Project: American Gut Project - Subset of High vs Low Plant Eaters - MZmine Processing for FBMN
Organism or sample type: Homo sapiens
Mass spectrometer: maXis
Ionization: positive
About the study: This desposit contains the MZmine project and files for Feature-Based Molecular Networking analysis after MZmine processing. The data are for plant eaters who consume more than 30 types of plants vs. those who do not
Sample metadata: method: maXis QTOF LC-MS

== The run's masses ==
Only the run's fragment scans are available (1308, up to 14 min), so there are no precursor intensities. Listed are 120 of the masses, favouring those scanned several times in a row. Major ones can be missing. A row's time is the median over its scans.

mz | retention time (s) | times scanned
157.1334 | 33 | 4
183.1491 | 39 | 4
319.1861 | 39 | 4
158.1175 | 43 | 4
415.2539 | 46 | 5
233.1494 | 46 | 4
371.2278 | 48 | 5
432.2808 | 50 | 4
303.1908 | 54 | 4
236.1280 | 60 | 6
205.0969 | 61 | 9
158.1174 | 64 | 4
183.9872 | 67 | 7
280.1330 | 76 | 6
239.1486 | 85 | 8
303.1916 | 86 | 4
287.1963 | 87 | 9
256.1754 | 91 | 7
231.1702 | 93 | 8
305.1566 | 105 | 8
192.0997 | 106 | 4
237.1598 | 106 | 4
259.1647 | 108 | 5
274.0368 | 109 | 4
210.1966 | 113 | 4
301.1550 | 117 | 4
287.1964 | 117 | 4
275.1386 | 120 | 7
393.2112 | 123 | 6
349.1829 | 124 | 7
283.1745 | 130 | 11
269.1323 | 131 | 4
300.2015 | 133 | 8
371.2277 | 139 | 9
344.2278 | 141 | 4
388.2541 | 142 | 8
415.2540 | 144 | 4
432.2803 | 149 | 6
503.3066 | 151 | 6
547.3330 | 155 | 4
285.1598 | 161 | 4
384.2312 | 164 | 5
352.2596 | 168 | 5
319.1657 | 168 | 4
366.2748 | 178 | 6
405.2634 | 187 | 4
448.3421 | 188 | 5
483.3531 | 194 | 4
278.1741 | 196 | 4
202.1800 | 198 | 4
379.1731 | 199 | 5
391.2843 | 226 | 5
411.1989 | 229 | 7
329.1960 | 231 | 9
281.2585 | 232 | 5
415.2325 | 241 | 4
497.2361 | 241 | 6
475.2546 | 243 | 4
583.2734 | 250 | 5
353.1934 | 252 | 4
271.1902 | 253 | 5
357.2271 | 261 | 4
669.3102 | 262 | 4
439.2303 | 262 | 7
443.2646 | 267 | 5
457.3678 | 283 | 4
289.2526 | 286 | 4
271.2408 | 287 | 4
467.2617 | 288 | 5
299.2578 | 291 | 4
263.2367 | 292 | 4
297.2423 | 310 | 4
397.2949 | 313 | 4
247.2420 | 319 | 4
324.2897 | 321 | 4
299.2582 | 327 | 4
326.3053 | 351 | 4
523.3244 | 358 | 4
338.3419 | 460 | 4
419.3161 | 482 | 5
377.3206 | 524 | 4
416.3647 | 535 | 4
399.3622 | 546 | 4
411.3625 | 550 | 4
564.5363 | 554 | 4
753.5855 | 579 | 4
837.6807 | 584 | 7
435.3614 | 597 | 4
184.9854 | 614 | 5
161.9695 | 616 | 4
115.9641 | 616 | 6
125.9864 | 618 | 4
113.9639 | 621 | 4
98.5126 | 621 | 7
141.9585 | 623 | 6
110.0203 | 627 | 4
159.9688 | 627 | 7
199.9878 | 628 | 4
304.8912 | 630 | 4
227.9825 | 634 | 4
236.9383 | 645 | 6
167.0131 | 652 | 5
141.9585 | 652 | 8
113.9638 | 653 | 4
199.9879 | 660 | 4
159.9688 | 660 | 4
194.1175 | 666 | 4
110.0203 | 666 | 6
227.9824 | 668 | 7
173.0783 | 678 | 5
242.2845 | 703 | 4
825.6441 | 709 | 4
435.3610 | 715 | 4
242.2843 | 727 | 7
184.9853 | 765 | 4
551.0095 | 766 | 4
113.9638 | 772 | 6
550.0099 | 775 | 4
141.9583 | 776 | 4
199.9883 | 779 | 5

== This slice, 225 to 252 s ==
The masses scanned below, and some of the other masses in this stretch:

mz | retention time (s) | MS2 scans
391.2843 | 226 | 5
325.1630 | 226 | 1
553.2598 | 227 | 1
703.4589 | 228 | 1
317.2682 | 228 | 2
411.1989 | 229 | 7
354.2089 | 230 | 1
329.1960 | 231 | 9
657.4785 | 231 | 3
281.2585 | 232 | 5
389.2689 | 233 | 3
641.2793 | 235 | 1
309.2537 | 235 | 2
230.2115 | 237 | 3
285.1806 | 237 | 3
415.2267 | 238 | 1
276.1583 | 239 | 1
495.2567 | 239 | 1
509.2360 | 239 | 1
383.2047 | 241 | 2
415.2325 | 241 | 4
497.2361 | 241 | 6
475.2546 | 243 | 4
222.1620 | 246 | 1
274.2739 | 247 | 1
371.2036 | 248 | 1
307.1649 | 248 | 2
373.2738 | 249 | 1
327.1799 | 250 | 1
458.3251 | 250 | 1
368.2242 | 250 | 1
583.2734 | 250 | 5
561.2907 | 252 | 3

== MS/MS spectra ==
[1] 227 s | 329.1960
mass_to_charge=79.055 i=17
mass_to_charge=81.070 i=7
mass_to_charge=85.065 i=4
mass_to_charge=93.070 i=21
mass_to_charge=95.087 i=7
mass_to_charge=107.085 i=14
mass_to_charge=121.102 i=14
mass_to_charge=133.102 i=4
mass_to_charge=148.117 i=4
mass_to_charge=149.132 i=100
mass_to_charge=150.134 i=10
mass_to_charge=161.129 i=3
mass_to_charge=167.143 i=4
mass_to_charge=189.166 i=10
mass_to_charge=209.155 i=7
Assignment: Likely formula C17H28O6 ([M+H]+, ion C17H29O6+). Confidence 0.87.
Annotated peaks: 79.055 C6H7+; 81.070 C6H9+; 85.065 C5H9O+; 93.070 C7H9+; 95.087 C7H11+; 107.085 C8H11+; 121.102 C9H13+; 149.132 C11H17+; 209.155 C13H21O2+

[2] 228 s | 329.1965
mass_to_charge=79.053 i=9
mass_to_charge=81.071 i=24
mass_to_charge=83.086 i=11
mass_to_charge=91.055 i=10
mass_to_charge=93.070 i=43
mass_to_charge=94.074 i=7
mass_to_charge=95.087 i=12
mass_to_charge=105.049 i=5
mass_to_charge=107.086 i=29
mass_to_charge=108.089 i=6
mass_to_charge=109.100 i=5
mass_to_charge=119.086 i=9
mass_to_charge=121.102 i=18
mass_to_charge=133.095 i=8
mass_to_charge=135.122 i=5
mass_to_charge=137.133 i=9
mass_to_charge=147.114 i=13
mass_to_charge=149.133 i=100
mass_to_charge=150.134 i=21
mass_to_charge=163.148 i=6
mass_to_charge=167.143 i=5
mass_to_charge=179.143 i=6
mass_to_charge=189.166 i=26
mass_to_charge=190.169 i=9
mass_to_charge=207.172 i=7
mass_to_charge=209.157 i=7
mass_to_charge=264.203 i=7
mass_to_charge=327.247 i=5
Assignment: Likely formula C17H28O6 ([M+H]+, ion C17H29O6+). A better scan would help confirm this. Confidence 0.88.
Annotated peaks: 83.086 C6H11+; 91.055 C7H7+; 93.070 C7H9+; 107.086 C8H11+; 119.086 C9H11+; 121.102 C9H13+; 137.133 C10H17+; 149.133 C11H17+; 163.148 C12H19+; 167.143 C11H19O+; 179.143 C12H19O+

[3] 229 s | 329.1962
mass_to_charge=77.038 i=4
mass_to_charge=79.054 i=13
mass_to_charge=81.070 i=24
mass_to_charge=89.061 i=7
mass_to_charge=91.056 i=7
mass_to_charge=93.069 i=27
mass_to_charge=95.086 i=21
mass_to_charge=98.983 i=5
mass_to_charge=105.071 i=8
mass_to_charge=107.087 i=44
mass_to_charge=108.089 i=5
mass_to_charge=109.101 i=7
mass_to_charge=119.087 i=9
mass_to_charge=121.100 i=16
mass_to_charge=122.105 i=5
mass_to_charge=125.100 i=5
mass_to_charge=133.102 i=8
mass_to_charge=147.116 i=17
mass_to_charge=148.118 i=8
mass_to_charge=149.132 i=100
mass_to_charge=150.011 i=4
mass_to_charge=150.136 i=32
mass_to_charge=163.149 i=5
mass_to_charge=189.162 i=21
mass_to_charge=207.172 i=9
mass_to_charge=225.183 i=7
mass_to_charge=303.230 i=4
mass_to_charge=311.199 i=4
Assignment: Likely formula C17H28O6 ([M+H]+, ion C17H29O6+). A better scan would help confirm this. Confidence 0.88.
Annotated peaks: 79.054 C6H7+; 81.070 C6H9+; 93.069 C7H9+; 95.086 C7H11+; 105.071 C8H9+; 109.101 C8H13+; 133.102 C10H13+; 149.132 C11H17+; 163.149 C12H19+

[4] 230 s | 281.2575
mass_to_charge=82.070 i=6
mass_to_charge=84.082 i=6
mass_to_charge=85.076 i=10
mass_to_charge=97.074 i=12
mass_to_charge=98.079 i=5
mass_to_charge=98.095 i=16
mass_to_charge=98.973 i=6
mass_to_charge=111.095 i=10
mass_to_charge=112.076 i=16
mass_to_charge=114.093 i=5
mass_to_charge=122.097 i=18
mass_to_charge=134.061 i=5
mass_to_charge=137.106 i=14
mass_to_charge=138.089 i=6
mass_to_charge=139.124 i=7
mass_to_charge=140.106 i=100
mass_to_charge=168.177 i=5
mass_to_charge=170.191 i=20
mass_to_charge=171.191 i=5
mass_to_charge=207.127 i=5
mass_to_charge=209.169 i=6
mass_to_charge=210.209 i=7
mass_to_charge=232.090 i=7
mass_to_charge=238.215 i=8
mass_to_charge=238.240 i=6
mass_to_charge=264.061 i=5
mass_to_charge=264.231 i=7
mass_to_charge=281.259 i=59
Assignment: Fragments with one fitting formula: 170.191 C11H24N+, 139.124 C8H15N2+, 122.097 C8H12N+, 112.076 C6H10NO+, 85.076 C4H9N2+.

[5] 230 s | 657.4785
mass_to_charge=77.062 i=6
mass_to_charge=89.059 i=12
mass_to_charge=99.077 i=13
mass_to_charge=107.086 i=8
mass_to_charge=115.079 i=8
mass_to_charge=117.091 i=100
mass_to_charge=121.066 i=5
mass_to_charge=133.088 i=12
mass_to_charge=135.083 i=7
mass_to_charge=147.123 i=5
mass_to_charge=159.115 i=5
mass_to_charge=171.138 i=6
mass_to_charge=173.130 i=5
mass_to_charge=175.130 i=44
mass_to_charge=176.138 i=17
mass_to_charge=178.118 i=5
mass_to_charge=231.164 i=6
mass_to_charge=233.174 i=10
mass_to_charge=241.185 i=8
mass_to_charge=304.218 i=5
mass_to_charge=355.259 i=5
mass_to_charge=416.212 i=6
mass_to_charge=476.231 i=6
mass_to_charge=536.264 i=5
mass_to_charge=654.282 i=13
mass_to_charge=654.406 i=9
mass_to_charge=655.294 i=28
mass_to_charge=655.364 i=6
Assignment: [M+H]+ of C33H68O12, probably PPG (11), CC(O)COC(C)COC(C)COC(C)COC(C)COC(C)COC(C)COC(C)COC(C)COC(C)COC(C)CO. Some main peaks are unassigned, so the spectrum may be mixed.

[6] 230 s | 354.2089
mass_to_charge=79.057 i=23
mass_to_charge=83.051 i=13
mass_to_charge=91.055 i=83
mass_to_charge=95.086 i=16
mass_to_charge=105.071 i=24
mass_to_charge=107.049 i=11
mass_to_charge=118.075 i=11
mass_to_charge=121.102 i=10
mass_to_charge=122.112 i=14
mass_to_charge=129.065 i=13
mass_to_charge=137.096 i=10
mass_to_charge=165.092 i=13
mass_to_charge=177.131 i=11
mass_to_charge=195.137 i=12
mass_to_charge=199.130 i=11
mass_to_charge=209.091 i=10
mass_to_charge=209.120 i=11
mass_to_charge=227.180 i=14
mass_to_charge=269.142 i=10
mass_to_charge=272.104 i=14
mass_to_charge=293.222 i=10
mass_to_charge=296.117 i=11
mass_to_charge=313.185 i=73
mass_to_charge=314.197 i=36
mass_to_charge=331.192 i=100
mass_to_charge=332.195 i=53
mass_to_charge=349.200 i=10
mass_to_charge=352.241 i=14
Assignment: Fragments with one fitting formula: 121.102 C9H13+, 95.086 C7H11+, 91.055 C7H7+. Often a marker: 91.055 (benzyl or tropylium); isomers are possible.

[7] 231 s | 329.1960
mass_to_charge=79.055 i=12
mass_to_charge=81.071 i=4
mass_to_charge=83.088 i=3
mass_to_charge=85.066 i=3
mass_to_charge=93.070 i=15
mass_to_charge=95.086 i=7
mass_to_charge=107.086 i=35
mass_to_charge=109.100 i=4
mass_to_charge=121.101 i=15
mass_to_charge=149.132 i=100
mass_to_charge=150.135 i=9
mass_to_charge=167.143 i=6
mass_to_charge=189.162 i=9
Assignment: Likely formula C17H28O6 ([M+H]+, ion C17H29O6+). Confidence 0.89.
Annotated peaks: 79.055 C6H7+; 93.070 C7H9+; 95.086 C7H11+; 107.086 C8H11+; 121.101 C9H13+; 149.132 C11H17+; 167.143 C11H19O+

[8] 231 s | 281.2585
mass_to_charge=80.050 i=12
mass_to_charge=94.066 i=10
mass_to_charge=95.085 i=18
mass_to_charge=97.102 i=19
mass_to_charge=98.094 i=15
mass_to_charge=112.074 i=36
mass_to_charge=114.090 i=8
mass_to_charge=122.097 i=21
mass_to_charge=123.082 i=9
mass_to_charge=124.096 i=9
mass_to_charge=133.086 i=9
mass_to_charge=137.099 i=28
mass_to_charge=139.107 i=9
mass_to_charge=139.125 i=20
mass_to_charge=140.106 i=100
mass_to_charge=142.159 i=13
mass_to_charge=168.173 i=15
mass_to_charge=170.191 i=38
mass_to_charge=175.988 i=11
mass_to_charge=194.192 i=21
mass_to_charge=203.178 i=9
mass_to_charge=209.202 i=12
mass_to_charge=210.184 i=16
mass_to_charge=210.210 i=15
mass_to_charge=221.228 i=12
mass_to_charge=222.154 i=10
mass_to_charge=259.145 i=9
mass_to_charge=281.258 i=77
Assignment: Tentative composition C17H33N2O+. Confidence 0.53.
Annotated peaks: 80.050 C5H6N+; 95.085 C7H11+; 97.102 C7H13+; 122.097 C8H12N+; 140.106 C8H14NO+; 142.159 C9H20N+; 170.191 C11H24N+; 209.202 C13H25N2+ loss of C4H8O; 281.258 C17H33N2O+ precursor

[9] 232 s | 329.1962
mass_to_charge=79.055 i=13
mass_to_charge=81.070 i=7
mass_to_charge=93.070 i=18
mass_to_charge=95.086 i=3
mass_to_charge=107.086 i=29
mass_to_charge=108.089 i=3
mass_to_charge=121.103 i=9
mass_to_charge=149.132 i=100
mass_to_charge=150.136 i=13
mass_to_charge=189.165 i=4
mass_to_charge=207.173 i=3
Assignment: Likely formula C17H28O6 ([M+H]+, ion C17H29O6+). Confidence 0.89.
Annotated peaks: 79.055 C6H7+; 81.070 C6H9+; 93.070 C7H9+; 107.086 C8H11+; 149.132 C11H17+

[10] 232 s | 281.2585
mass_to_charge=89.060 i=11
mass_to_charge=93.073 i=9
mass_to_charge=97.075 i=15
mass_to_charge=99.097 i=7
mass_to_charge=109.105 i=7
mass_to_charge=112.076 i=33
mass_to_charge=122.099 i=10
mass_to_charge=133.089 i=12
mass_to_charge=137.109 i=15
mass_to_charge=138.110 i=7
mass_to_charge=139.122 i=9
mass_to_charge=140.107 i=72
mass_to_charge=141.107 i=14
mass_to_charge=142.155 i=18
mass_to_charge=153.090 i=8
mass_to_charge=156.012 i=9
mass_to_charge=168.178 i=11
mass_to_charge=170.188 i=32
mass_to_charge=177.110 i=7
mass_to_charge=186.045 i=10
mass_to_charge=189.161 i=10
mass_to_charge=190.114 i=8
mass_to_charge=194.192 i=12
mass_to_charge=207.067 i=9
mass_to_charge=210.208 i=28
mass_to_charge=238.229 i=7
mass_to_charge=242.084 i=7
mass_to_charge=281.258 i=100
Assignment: Tentative composition C17H33N2O+.

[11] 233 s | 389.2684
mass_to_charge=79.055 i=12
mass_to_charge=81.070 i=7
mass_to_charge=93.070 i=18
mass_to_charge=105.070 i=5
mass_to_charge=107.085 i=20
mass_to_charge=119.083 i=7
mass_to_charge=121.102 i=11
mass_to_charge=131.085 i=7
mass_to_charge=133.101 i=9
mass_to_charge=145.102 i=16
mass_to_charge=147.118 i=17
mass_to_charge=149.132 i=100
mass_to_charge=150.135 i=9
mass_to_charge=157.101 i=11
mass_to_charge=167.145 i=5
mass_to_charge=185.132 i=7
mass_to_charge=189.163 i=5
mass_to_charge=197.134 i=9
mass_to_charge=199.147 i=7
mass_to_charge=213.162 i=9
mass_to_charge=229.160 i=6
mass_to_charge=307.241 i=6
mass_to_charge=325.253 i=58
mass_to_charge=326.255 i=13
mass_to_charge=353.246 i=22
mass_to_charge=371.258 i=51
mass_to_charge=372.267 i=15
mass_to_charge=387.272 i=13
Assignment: Ion formula C24H37O4+; adduct and structure open. Confidence 1.00.
Annotated peaks: 79.055 C6H7+; 81.070 C6H9+; 93.070 C7H9+; 105.070 C8H9+; 107.085 C8H11+; 121.102 C9H13+; 133.101 C10H13+; 145.102 C11H13+; 147.118 C11H15+; 149.132 C11H17+; 157.101 C12H13+; 185.132 C14H17+; 189.163 C14H21+; 199.147 C15H19+; 325.253 C23H33O+ loss of CH2O2 + H2O; 371.258 C24H35O3+ loss of H2O; 372.267 C24H36O3+•

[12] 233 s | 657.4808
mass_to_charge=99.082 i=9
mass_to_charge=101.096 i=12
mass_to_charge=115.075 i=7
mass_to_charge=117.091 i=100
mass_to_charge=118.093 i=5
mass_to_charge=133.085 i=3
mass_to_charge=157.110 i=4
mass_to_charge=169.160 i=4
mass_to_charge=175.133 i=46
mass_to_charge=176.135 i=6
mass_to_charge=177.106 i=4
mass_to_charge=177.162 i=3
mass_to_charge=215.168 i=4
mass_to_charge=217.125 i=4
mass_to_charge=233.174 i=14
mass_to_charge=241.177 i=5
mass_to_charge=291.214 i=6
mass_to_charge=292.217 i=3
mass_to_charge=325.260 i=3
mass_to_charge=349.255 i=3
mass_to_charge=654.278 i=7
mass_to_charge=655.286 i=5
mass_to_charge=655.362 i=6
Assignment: Tentatively PPG (11), CC(O)COC(C)COC(C)COC(C)COC(C)COC(C)COC(C)COC(C)COC(C)COC(C)COC(C)CO or a related isomer (C33H68O12, [M+H]+). A better scan would help confirm this. Confidence 0.69.
Candidates for C33H68O12 [M+H]+, with the chance of each: PPG (11), CC(O)COC(C)COC(C)COC(C)COC(C)COC(C)COC(C)COC(C)COC(C)COC(C)COC(C)CO 0.27; not listed 0.73
Annotated peaks: 101.096 C6H13O+; 115.075 C6H11O2+; 117.091 C6H13O2+; 175.133 C9H19O3+; 233.174 C12H25O4+

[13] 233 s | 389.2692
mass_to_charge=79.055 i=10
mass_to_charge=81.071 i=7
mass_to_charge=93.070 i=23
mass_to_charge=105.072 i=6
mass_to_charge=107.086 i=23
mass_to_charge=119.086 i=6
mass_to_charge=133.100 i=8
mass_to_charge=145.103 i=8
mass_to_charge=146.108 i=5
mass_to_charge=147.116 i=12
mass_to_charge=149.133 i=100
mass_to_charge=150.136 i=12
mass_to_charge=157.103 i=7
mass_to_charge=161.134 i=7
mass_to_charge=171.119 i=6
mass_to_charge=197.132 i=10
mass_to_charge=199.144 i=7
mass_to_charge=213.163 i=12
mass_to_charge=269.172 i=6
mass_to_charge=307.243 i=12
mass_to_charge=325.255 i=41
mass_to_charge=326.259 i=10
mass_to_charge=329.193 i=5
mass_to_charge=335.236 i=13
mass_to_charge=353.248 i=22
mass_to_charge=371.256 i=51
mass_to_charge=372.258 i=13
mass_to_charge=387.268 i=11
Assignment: Ion formula C24H37O4+; adduct and structure open. A better scan would help confirm this. Confidence 0.97.
Candidates for C24H36O4 [M+H]+, with the chance of each: 3,12-Diketocholanic acid, CC(CCC(=O)O)C1CCC2C3CCC4CC(=O)CCC4(C)C3CC(=O)C12C 0.23; 9(11),(5beta)-Cholenic acid-3alpha-ol-12-one, CC(CCC(=O)O)C1CCC2C3CCC4CC(O)CCC4(C)C3=CC(=O)C12C 0.08; not listed 0.69
Annotated peaks: 79.055 C6H7+; 81.071 C6H9+; 93.070 C7H9+; 107.086 C8H11+; 119.086 C9H11+; 149.133 C11H17+; 161.134 C12H17+; 307.243 C23H31+; 335.236 C24H31O+ loss of 3 H2O; 353.248 C24H33O2+ loss of 2 H2O

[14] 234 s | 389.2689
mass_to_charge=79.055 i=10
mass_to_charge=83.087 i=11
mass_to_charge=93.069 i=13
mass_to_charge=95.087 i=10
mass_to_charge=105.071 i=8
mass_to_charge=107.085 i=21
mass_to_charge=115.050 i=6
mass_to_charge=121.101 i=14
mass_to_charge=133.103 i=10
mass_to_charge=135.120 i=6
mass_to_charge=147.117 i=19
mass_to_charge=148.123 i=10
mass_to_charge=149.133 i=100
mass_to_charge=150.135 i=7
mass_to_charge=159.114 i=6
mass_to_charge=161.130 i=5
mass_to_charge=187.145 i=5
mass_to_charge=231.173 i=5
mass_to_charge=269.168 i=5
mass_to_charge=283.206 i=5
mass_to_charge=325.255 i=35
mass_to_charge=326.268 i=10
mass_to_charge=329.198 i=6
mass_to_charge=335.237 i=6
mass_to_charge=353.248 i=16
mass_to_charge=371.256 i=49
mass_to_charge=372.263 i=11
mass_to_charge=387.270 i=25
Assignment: Ion formula C24H37O4+; adduct and structure open. A better scan would help confirm this. Confidence 0.97.
Candidates for C24H36O4 [M+H]+, with the chance of each: 3,12-Diketocholanic acid, CC(CCC(=O)O)C1CCC2C3CCC4CC(=O)CCC4(C)C3CC(=O)C12C 0.23; 9(11),(5beta)-Cholenic acid-3alpha-ol-12-one, CC(CCC(=O)O)C1CCC2C3CCC4CC(O)CCC4(C)C3=CC(=O)C12C 0.08; not listed 0.69
Annotated peaks: 79.055 C6H7+; 93.069 C7H9+; 107.085 C8H11+; 121.101 C9H13+; 147.117 C11H15+; 149.133 C11H17+; 283.206 C20H27O+; 335.237 C24H31O+ loss of 3 H2O; 353.248 C24H33O2+ loss of 2 H2O

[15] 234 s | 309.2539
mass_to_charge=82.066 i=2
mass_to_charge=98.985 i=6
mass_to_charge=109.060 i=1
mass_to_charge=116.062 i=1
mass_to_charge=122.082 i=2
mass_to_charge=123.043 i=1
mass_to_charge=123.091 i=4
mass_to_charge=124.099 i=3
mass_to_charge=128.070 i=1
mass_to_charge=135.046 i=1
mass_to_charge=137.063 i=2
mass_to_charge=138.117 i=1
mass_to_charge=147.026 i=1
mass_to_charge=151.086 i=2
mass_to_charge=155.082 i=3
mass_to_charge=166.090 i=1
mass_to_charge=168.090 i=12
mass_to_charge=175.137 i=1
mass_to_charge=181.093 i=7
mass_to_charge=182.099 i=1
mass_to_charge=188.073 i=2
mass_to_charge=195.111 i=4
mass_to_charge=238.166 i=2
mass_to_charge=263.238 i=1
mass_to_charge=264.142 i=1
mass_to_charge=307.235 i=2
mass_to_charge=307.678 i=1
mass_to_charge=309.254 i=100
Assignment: Tentative composition C18H33N2O2+.

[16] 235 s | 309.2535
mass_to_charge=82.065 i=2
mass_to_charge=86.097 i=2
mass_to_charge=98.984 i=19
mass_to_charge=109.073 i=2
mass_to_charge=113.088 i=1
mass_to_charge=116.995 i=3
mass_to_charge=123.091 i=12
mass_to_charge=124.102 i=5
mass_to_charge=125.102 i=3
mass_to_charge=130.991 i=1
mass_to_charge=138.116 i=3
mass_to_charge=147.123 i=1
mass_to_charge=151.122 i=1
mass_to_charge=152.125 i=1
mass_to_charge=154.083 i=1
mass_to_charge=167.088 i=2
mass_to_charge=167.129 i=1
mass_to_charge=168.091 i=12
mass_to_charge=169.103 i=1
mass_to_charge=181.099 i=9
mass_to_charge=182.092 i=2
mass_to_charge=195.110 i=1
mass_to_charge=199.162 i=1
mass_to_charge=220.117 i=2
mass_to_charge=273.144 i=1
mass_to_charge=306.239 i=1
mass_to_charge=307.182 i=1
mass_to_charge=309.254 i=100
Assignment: Fragments with one fitting formula: 123.091 C7H11N2+, 86.097 C5H12N+, 82.065 C5H8N+.

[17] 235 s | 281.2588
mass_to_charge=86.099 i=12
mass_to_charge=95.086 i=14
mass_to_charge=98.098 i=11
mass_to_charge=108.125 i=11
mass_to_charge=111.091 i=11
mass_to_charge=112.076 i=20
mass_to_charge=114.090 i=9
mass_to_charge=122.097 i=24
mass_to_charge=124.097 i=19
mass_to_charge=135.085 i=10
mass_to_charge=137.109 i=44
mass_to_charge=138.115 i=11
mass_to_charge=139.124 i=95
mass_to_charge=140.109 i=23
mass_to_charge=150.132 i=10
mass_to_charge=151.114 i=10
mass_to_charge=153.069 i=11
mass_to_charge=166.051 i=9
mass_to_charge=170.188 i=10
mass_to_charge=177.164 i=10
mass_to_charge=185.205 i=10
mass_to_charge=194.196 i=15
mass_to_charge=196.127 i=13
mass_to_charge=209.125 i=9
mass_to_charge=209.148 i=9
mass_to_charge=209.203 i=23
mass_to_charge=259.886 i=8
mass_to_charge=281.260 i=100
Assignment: Tentative composition C17H33N2O+.

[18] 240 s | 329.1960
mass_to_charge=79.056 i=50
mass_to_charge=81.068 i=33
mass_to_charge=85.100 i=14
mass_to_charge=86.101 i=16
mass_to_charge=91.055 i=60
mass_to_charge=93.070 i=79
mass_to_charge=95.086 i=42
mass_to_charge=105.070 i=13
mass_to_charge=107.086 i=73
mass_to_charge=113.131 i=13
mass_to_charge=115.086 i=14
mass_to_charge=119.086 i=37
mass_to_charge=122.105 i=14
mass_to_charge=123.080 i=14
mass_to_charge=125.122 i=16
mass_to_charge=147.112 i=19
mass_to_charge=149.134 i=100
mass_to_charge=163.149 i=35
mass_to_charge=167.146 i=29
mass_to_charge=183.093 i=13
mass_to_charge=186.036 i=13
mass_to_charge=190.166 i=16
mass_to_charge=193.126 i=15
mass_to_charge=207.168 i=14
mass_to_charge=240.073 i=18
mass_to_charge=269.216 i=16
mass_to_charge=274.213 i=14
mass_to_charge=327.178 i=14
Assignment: Likely formula C17H28O6 ([M+H]+, ion C17H29O6+).

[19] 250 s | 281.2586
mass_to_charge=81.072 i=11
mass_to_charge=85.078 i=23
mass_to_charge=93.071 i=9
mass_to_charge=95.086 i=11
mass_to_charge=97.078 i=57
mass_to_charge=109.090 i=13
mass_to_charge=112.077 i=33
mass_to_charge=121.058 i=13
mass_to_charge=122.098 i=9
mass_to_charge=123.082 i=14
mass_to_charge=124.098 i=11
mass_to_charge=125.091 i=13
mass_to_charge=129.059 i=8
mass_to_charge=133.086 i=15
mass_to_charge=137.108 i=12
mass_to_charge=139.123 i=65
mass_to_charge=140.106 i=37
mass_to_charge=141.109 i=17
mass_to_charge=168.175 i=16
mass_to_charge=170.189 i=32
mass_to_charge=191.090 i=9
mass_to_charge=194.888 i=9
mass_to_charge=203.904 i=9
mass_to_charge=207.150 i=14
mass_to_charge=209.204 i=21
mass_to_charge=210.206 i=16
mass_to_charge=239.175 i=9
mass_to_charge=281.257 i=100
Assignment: Fragments with one fitting formula: 168.175 C11H22N+, 139.123 C8H15N2+, 137.108 C8H13N2+, 112.077 C6H10NO+.

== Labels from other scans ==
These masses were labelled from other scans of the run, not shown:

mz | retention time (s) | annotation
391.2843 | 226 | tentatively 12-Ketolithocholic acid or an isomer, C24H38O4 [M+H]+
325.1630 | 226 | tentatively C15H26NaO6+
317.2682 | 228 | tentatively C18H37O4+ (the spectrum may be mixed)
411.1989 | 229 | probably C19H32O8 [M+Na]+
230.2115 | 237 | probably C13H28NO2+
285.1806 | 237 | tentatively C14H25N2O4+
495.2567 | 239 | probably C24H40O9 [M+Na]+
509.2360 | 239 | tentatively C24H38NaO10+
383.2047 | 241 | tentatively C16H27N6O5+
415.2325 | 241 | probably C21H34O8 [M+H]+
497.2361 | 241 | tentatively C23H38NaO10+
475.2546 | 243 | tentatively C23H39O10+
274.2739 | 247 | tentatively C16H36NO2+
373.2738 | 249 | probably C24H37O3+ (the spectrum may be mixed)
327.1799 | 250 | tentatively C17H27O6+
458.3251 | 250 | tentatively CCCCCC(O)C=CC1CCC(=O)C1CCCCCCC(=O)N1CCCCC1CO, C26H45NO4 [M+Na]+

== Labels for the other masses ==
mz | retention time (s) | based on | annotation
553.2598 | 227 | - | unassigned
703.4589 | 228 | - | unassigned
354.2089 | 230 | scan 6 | unassigned
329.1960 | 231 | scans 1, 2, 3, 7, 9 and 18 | probably C17H28O6 [M+H]+
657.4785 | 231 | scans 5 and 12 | likely PPG (11), C33H68O12 [M+H]+ (the spectrum may be mixed), usually a lab contaminant
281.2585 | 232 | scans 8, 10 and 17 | tentatively C17H33N2O+
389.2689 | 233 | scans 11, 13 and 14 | C24H37O4+
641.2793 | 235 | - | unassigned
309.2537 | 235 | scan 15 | tentatively C18H33N2O2+
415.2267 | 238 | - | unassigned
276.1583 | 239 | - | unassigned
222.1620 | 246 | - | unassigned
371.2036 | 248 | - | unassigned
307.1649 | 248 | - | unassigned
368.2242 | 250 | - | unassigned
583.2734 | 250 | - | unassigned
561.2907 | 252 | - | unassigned